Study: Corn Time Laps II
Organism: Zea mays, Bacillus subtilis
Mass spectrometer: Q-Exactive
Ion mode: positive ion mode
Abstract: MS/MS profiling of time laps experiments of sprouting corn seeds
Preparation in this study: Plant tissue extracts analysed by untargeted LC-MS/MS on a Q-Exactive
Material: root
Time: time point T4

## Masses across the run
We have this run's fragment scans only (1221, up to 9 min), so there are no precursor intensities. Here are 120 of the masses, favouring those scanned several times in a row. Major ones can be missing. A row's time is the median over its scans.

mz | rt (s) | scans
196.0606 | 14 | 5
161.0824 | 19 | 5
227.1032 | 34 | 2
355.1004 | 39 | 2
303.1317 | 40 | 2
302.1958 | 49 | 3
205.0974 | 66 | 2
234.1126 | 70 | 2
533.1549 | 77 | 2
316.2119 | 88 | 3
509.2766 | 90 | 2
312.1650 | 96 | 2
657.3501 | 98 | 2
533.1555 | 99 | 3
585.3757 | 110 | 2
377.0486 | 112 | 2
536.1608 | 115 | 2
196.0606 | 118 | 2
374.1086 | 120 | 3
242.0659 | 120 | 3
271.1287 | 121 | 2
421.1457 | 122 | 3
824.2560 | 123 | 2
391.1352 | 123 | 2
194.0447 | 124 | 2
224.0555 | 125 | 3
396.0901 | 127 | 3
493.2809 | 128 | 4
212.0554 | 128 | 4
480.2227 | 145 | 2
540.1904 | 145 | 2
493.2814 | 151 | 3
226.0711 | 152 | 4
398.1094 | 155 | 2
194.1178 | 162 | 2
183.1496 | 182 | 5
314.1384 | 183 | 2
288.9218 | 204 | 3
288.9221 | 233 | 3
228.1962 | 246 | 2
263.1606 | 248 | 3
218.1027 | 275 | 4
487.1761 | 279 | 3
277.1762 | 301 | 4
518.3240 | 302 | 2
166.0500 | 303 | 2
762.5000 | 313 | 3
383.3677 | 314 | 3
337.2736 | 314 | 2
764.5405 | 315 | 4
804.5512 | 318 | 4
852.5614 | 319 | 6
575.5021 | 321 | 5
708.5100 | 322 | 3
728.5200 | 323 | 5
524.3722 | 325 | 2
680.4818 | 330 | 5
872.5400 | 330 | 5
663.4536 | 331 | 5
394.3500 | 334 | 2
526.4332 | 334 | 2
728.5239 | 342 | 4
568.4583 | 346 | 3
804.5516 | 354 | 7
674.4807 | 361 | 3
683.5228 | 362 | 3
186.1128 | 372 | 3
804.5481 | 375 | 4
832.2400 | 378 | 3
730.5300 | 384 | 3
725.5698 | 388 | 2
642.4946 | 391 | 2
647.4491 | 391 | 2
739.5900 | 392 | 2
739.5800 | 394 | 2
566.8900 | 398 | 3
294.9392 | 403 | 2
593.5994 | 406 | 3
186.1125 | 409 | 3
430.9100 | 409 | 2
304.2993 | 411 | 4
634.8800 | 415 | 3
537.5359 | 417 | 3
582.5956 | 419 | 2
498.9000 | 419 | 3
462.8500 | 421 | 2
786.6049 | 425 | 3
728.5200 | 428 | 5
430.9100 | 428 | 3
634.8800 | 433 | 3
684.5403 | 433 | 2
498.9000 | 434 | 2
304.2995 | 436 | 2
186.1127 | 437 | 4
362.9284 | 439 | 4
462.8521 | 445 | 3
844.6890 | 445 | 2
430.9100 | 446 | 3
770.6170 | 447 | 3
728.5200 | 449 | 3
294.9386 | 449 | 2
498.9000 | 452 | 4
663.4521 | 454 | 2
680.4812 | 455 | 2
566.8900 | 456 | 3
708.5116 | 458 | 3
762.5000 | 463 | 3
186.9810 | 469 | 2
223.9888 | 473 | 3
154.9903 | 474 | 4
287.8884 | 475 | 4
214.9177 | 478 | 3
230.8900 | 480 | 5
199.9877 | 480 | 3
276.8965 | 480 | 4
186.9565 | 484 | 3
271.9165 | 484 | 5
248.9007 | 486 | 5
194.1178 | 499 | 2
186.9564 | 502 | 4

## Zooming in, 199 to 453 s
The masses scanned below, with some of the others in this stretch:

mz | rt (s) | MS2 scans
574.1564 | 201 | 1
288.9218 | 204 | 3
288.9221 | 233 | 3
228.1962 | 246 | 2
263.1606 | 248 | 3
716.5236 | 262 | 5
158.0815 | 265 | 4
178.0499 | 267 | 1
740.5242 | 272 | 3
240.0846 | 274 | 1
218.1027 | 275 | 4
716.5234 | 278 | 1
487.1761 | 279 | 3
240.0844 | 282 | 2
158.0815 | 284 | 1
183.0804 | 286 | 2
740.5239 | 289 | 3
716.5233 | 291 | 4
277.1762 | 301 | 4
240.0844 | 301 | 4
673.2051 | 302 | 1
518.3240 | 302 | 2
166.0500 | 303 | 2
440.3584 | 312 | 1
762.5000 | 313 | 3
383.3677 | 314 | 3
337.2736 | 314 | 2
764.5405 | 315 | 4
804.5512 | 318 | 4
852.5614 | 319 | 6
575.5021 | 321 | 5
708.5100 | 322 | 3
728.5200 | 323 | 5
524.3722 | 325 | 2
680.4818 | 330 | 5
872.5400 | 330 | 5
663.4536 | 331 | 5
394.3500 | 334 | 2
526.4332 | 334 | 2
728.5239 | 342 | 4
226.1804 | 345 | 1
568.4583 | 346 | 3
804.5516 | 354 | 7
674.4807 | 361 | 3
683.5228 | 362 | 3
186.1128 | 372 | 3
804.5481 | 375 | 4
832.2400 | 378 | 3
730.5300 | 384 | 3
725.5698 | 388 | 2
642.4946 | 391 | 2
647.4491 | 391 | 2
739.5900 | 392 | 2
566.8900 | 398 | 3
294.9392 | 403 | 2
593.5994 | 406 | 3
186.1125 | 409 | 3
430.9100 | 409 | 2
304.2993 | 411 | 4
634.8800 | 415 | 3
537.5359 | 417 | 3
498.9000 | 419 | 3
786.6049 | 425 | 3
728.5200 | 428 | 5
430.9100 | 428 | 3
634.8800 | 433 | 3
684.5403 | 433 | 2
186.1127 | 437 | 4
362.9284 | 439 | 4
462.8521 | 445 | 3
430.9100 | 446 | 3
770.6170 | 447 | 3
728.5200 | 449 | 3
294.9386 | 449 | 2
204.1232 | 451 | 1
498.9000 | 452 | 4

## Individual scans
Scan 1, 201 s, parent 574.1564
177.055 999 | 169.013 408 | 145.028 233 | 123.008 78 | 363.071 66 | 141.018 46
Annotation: Ion formula probably C27H28NO13+.
Peak formulas, by exact mass: 141.018: C6H5O4+; 145.028: C9H5O2+; 169.013: C7H5O5+; 177.055: C10H9O3+; 363.071: C17H15O9+

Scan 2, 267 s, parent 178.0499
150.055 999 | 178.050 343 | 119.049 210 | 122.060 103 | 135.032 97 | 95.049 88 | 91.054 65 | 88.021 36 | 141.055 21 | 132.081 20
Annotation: Composition C9H8NO3+; not identified further.
Peak formulas, by exact mass: 91.054: C7H7+ loss of C2HNO3; 95.049: C6H7O+ loss of C3HNO2; 119.049: C8H7O+ loss of CHNO2; 122.060: C7H8NO+ loss of C2O2; 150.055: C8H8NO2+ loss of CO; 178.050: C9H8NO3+ precursor

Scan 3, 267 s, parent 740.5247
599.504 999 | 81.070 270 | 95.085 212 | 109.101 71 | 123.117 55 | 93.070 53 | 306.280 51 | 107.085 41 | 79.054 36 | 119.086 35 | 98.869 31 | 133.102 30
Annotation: Lipid: PE 36:4 (C41H74NO8P, [M+H]+).
Peak formulas, by exact mass: 81.070: C6H9+; 93.070: C7H9+; 95.085: C7H11+; 107.085: C8H11+; 109.101: C8H13+; 123.117: C9H15+; 599.504: C39H67O4+

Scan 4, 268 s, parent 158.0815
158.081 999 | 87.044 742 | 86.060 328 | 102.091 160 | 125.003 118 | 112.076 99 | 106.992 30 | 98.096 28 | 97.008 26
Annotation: Ion formula probably C7H12NO3+.
Peak formulas, by exact mass: 86.060: C4H8NO+ loss of C3H4O2; 87.044: C4H7O2+ loss of C3H5NO; 102.091: C5H12NO+ loss of C2O2; 112.076: C6H10NO+ loss of CH2O2; 158.081: C7H12NO3+ precursor

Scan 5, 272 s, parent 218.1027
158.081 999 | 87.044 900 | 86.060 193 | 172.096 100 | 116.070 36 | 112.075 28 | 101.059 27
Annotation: Ion C9H16NO5+, likely [M+H]+ of C9H15NO5; structure open. Class: Carboxylic acids and derivatives.
Candidates for C9H15NO5 [M+H]+, with the chance of each: 7% CC(=O)OCCN1CC(O)CC1C(=O)O (in silico); 4% 2-[2-acetyloxyethyl(formyl)amino]ethyl acetate, CC(=O)OCCN(C=O)CCOC(C)=O; 89% none of these
Peak formulas, by exact mass: 86.060: C4H8NO+; 87.044: C4H7O2+; 158.081: C7H12NO3+ loss of C2H4O2; 172.096: C8H14NO3+ loss of CH2O2

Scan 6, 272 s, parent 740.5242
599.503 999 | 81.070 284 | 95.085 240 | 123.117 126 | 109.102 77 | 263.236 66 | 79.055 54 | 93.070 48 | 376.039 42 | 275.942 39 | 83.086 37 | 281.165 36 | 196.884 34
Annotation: phosphatidylethanolamine; PE 36:4; C41H74NO8P; [M+H]+.
Peak formulas, by exact mass: 79.055: C6H7+; 81.070: C6H9+; 93.070: C7H9+; 95.085: C7H11+; 109.102: C8H13+; 123.117: C9H15+; 263.236: C18H31O+; 599.503: C39H67O4+

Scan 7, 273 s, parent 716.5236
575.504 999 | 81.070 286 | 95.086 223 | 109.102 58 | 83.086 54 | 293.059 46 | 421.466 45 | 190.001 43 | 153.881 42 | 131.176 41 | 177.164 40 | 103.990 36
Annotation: Lipid: PE 34:2 (C39H74NO8P, [M+H]+).
Peak formulas, by exact mass: 81.070: C6H9+; 83.086: C6H11+; 95.086: C7H11+; 109.102: C8H13+; 575.504: C37H67O4+

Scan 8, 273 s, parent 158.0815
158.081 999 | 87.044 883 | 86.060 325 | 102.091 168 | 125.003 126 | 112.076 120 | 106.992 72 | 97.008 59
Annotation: Ion formula probably C7H12NO3+.
Peak formulas, by exact mass: 86.060: C4H8NO+ loss of C3H4O2; 87.044: C4H7O2+ loss of C3H5NO; 102.091: C5H12NO+ loss of C2O2; 112.076: C6H10NO+ loss of CH2O2; 158.081: C7H12NO3+ precursor

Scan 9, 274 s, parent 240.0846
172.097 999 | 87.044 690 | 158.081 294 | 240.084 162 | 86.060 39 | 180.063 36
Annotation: Ion C9H15NNaO5+, likely [M+Na]+ of C9H15NO5; structure open. Class: Carboxylic acids and derivatives. This ion alone may not settle the call.
Peak formulas, by exact mass: 87.044: C4H7O2+; 158.081: C7H12NO3+ loss of C2H3NaO2; 172.097: C8H14NO3+ loss of CHNaO2; 240.084: C9H15NNaO5+ precursor

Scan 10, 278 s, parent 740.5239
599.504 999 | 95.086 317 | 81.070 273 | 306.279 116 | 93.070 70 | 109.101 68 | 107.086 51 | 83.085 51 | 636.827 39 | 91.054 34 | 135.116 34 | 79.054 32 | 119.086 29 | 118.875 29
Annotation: Level 3: PE 36:4 | C41H74NO8P | [M+H]+. Sum composition; the individual chains are not resolved.
Peak formulas, by exact mass: 81.070: C6H9+; 83.085: C6H11+; 93.070: C7H9+; 95.086: C7H11+; 107.086: C8H11+; 109.101: C8H13+; 306.279: C20H36NO+; 599.504: C39H67O4+

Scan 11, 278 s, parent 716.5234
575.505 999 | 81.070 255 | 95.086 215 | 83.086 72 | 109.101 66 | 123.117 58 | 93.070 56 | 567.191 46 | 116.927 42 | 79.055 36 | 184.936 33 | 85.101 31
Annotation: PE 34:2, C39H74NO8P, [M+H]+; phosphatidylethanolamine by its class-specific fragments.
Peak formulas, by exact mass: 81.070: C6H9+; 83.086: C6H11+; 93.070: C7H9+; 95.086: C7H11+; 109.101: C8H13+; 123.117: C9H15+; 575.505: C37H67O4+

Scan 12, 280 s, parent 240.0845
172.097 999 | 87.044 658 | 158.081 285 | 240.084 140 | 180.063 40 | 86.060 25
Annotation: Ion C9H15NNaO5+, likely [M+Na]+ of C9H15NO5; structure open. Class: Carboxylic acids and derivatives. This ion alone may not settle the call.
Peak formulas, by exact mass: 87.044: C4H7O2+; 158.081: C7H12NO3+ loss of C2H3NaO2; 172.097: C8H14NO3+ loss of CHNaO2; 240.084: C9H15NNaO5+ precursor

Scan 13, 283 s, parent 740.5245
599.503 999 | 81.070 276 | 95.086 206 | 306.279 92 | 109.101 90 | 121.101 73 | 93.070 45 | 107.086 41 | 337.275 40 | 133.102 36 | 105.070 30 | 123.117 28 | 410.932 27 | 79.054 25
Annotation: Level 3: PE 36:4 | C41H74NO8P | [M+H]+.
Peak formulas, by exact mass: 81.070: C6H9+; 93.070: C7H9+; 95.086: C7H11+; 107.086: C8H11+; 109.101: C8H13+; 121.101: C9H13+; 306.279: C20H36NO+; 599.503: C39H67O4+

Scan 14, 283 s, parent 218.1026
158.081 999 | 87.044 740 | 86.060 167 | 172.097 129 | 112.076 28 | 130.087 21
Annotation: Ion C9H16NO5+, likely [M+H]+ of C9H15NO5; structure open. Class: Carboxylic acids and derivatives.
Peak formulas, by exact mass: 86.060: C4H8NO+; 87.044: C4H7O2+; 158.081: C7H12NO3+ loss of C2H4O2; 172.097: C8H14NO3+ loss of CH2O2

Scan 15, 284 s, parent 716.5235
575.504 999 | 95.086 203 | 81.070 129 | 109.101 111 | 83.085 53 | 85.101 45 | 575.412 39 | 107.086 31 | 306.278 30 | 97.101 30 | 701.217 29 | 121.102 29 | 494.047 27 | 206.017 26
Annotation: PE 34:2, C39H74NO8P, [M+H]+; phosphatidylethanolamine by its class-specific fragments.
Peak formulas, by exact mass: 81.070: C6H9+; 83.085: C6H11+; 85.101: C6H13+; 95.086: C7H11+; 109.101: C8H13+; 575.504: C37H67O4+

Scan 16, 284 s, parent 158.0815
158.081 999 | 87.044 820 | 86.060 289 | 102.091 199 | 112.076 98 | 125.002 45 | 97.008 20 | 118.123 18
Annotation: Composition C7H12NO3+; not identified further.
Peak formulas, by exact mass: 86.060: C4H8NO+ loss of C3H4O2; 87.044: C4H7O2+ loss of C3H5NO; 102.091: C5H12NO+ loss of C2O2; 112.076: C6H10NO+ loss of CH2O2; 158.081: C7H12NO3+ precursor

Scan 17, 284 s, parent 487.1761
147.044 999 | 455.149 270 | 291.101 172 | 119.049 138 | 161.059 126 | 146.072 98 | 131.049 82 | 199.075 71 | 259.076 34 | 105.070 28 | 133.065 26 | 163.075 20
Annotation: Composition C29H27O7+; not identified further.
Peak formulas, by exact mass: 119.049: C8H7O+; 131.049: C9H7O+; 147.044: C9H7O2+; 161.059: C10H9O2+; 199.075: C13H11O2+; 291.101: C19H15O3+; 455.149: C28H23O6+ loss of CH4O

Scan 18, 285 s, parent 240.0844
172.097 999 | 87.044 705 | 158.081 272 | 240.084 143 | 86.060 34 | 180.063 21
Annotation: Ion C9H15NNaO5+, likely [M+Na]+ of C9H15NO5; structure open. Class: Carboxylic acids and derivatives. This ion alone may not settle the call.
Peak formulas, by exact mass: 87.044: C4H7O2+; 158.081: C7H12NO3+ loss of C2H3NaO2; 172.097: C8H14NO3+ loss of CHNaO2; 240.084: C9H15NNaO5+ precursor

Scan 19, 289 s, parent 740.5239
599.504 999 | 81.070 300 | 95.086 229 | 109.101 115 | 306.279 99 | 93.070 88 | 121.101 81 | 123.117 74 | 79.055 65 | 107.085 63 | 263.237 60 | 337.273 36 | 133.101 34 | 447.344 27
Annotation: phosphatidylethanolamine; PE 36:4; C41H74NO8P; [M+H]+.
Peak formulas, by exact mass: 79.055: C6H7+; 81.070: C6H9+; 93.070: C7H9+; 95.086: C7H11+; 107.085: C8H11+; 109.101: C8H13+; 121.101: C9H13+; 123.117: C9H15+; 263.237: C18H31O+; 306.279: C20H36NO+; 599.504: C39H67O4+

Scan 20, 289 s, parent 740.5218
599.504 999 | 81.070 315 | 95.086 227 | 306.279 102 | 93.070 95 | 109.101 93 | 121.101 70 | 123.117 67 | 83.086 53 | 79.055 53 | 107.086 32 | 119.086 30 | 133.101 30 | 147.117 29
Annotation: Lipid: PE 36:4 (C41H74NO8P, [M+H]+).
Peak formulas, by exact mass: 79.055: C6H7+; 81.070: C6H9+; 83.086: C6H11+; 93.070: C7H9+; 95.086: C7H11+; 109.101: C8H13+; 121.101: C9H13+; 123.117: C9H15+; 306.279: C20H36NO+; 599.504: C39H67O4+

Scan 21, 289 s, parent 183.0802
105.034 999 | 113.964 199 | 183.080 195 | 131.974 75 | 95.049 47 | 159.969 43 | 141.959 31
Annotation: Benzophenone, O=C(c1ccccc1)c1ccccc1; C13H10O, [M+H]+. No standard was run. Class: Benzene and substituted derivatives.
Candidates for C13H10O [M+H]+, with the chance of each: 94% Benzophenone, O=C(c1ccccc1)c1ccccc1; 6% none of these
Peak formulas, by exact mass: 95.049: C6H7O+ loss of C7H4; 105.034: C7H5O+ benzoyl; 183.080: C13H11O+ precursor

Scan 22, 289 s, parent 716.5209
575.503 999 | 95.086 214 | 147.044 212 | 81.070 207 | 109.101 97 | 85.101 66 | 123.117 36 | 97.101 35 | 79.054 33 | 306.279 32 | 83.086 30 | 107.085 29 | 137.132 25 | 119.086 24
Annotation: Lipid: PE 34:2 (C39H74NO8P, [M+H]+).
Peak formulas, by exact mass: 81.070: C6H9+; 85.101: C6H13+; 95.086: C7H11+; 109.101: C8H13+; 147.044: C9H7O2+; 575.503: C37H67O4+

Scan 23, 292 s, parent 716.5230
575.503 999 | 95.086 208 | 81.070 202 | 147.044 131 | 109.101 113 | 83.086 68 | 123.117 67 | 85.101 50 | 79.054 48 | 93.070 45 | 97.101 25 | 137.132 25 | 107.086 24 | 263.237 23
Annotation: Lipid: PE 34:2 (C39H74NO8P, [M+H]+).
Peak formulas, by exact mass: 79.054: C6H7+; 81.070: C6H9+; 83.086: C6H11+; 85.101: C6H13+; 93.070: C7H9+; 95.086: C7H11+; 109.101: C8H13+; 123.117: C9H15+; 147.044: C9H7O2+; 575.503: C37H67O4+

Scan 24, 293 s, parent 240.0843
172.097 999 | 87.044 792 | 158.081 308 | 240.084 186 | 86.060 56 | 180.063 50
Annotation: Ion C9H15NNaO5+, likely [M+Na]+ of C9H15NO5; structure open. Class: Carboxylic acids and derivatives. This ion alone may not settle the call.
Peak formulas, by exact mass: 86.060: C4H8NO+; 87.044: C4H7O2+; 158.081: C7H12NO3+ loss of C2H3NaO2; 172.097: C8H14NO3+ loss of CHNaO2; 180.063: C7H11NNaO3+ loss of C2H4O2; 240.084: C9H15NNaO5+ precursor

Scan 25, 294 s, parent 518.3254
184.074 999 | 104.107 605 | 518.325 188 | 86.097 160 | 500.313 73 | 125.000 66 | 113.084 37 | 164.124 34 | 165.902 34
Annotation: lysophosphatidylcholine; LPC 18:3; C26H48NO7P; [M+H]+.
Peak formulas, by exact mass: 86.097: C5H12N+; 104.107: C5H14NO+; 125.000: C2H6O4P+; 184.074: C5H15NO4P+; 500.313: C26H47NO6P+ loss of H2O; 518.325: C26H49NO7P+ precursor

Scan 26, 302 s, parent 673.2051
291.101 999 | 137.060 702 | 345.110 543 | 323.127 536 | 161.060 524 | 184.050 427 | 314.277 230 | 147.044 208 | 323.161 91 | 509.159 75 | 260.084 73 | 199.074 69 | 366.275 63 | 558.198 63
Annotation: Ion C38H34NaO10+, likely [M+Na]+ of C38H34O10; structure open.
Candidates for C38H34O10 [M+Na]+, with the chance of each: 11% COc1cc(C2Oc3c(OC)cc(C=CCOC(=O)C=Cc4ccc(O)cc4)cc3C2COC(=O)C=Cc2ccc(O)cc2)ccc1O (in silico); 3% COc1cc(C2Oc3c(ccc(C=CCOC(=O)C=Cc4ccc(O)cc4)c3OC)C2COC(=O)C=Cc2ccc(O)cc2)ccc1O (in silico); 86% none of these
Peak formulas, by exact mass: 137.060: C8H9O2+; 147.044: C9H7O2+; 161.060: C10H9O2+; 184.050: C10H9NaO2+•; 199.074: C11H12NaO2+; 291.101: C19H15O3+; 323.127: C20H19O4+; 323.161: C19H24NaO3+; 345.110: C20H18NaO4+; 509.159: C31H25O7+

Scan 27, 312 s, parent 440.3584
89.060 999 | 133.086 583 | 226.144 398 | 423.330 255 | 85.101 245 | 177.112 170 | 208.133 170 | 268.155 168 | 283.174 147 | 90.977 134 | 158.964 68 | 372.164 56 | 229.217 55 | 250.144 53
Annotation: Composition C22H50NO7+; not identified further. Class: Organooxygen compounds.
Peak formulas, by exact mass: 85.101: C6H13+; 89.060: C4H9O2+; 133.086: C6H13O3+; 177.112: C8H17O4+; 208.133: C12H18NO2+; 226.144: C12H20NO3+; 283.174: C12H27O7+

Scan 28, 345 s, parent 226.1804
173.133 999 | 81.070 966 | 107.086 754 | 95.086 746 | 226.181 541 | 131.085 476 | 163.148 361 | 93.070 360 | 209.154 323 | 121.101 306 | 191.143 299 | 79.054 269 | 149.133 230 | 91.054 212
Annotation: Composition C13H24NO2+; not identified further.
Peak formulas, by exact mass: 79.054: C6H7+; 81.070: C6H9+; 91.054: C7H7+; 93.070: C7H9+; 95.086: C7H11+; 107.086: C8H11+; 121.101: C9H13+; 131.085: C10H11+; 149.133: C11H17+ loss of C2H7NO2; 163.148: C12H19+ loss of CH5NO2; 173.133: C13H17+ loss of 2 H2O + NH3; 191.143: C13H19O+ loss of H2O + NH3; 209.154: C13H21O2+ loss of NH3; 226.181: C13H24NO2+ precursor

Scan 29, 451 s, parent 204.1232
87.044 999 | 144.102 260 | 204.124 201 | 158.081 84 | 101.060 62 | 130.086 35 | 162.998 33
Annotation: Ion formula probably C9H18NO4+.
Peak formulas, by exact mass: 87.044: C4H7O2+; 101.060: C5H9O2+; 144.102: C7H14NO2+ loss of C2H4O2; 158.081: C7H12NO3+ loss of C2H6O; 204.124: C9H18NO4+ precursor

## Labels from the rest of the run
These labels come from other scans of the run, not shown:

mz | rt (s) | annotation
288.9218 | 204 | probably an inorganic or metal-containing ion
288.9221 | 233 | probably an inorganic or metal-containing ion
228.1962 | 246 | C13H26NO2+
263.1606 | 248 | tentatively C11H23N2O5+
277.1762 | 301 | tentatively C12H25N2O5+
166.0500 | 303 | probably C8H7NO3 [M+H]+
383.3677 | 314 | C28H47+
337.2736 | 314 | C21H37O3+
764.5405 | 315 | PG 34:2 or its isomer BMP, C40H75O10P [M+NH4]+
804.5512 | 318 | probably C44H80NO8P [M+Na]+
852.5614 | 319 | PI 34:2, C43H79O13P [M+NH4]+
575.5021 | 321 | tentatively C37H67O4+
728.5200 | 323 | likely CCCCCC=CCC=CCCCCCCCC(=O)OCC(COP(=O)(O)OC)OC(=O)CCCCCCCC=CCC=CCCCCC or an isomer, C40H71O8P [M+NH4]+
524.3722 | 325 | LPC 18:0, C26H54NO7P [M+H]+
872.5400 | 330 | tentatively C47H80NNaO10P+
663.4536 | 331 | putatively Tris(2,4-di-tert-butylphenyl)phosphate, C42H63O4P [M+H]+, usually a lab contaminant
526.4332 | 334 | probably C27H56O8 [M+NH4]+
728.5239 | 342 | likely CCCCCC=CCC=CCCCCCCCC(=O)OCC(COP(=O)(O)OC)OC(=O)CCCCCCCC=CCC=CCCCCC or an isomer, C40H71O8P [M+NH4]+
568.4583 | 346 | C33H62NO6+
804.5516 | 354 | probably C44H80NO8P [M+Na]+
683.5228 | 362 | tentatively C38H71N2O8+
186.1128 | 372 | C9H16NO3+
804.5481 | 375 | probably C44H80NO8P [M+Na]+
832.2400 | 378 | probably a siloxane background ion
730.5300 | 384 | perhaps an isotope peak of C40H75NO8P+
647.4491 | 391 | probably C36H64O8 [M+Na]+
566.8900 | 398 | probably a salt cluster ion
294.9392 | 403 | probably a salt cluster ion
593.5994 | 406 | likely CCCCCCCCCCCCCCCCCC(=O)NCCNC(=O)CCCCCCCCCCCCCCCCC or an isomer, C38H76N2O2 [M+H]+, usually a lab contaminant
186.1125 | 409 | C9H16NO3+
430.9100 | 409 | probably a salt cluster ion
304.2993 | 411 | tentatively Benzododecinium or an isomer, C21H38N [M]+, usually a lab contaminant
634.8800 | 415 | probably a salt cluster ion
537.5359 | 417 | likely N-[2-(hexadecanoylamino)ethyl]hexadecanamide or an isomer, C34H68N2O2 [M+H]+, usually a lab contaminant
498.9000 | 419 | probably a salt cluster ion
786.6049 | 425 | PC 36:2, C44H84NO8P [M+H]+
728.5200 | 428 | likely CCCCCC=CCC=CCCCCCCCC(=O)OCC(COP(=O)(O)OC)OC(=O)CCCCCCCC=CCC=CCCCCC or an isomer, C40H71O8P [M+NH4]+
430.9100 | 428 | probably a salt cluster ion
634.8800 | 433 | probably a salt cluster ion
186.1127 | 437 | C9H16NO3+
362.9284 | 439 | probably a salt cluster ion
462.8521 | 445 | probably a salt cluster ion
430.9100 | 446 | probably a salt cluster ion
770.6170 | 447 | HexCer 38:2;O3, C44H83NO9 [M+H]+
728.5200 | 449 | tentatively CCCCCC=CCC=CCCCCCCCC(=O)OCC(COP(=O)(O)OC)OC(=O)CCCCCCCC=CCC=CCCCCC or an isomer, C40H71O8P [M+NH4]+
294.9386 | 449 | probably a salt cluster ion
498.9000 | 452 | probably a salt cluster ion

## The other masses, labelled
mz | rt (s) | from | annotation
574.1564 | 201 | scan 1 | tentatively C27H28NO13+
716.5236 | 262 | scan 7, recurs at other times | PE 34:2, C39H74NO8P [M+H]+ (perhaps background, or a peak's tail)
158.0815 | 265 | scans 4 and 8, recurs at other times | tentatively C7H12NO3+ (perhaps background, or a peak's tail)
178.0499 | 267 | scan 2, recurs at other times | C9H8NO3+ (perhaps background, or a peak's tail)
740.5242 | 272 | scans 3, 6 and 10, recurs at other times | PE 36:4, C41H74NO8P [M+H]+ (perhaps background, or a peak's tail)
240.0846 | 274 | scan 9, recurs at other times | probably C9H15NO5 [M+Na]+ (perhaps background, or a peak's tail)
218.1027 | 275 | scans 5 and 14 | probably C9H15NO5 [M+H]+
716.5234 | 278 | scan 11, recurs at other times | PE 34:2, C39H74NO8P [M+H]+ (perhaps background, or a peak's tail)
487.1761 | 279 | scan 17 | C29H27O7+
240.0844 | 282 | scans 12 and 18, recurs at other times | probably C9H15NO5 [M+Na]+ (perhaps background, or a peak's tail)
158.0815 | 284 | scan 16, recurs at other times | C7H12NO3+ (perhaps background, or a peak's tail)
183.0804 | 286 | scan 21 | Benzophenone, C13H10O [M+H]+, usually a lab contaminant
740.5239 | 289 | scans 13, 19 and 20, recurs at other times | PE 36:4, C41H74NO8P [M+H]+ (perhaps background, or a peak's tail)
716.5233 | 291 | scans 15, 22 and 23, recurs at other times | PE 34:2, C39H74NO8P [M+H]+ (perhaps background, or a peak's tail)
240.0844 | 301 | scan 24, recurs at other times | probably C9H15NO5 [M+Na]+ (perhaps background, or a peak's tail)
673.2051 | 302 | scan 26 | probably C38H34O10 [M+Na]+
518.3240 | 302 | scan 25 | LPC 18:3, C26H48NO7P [M+H]+
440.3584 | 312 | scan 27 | C22H50NO7+
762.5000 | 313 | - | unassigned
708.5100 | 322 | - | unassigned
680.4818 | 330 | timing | probably [M+NH4]+ of the molecule that gives 663.4536 (putatively Tris(2,4-di-tert-butylphenyl)phosphate), usually a lab contaminant
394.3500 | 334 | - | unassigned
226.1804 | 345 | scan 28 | C13H24NO2+
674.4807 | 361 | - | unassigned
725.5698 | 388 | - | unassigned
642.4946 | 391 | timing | probably [M+NH4]+ of the molecule that gives 647.4491 (C36H64O8)
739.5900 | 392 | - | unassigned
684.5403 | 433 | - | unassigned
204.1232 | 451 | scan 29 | tentatively C9H18NO4+

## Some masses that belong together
- At 331 s, 2 masses probably come from one molecule, putatively Tris(2,4-di-tert-butylphenyl)phosphate (C42H63O4P), usually a lab contaminant: 663.4536 [M+H]+ and 680.4818 [M+NH4]+.
- At 391 s, 2 masses probably come from one molecule, C36H64O8: 647.4491 [M+Na]+ and 642.4946 [M+NH4]+.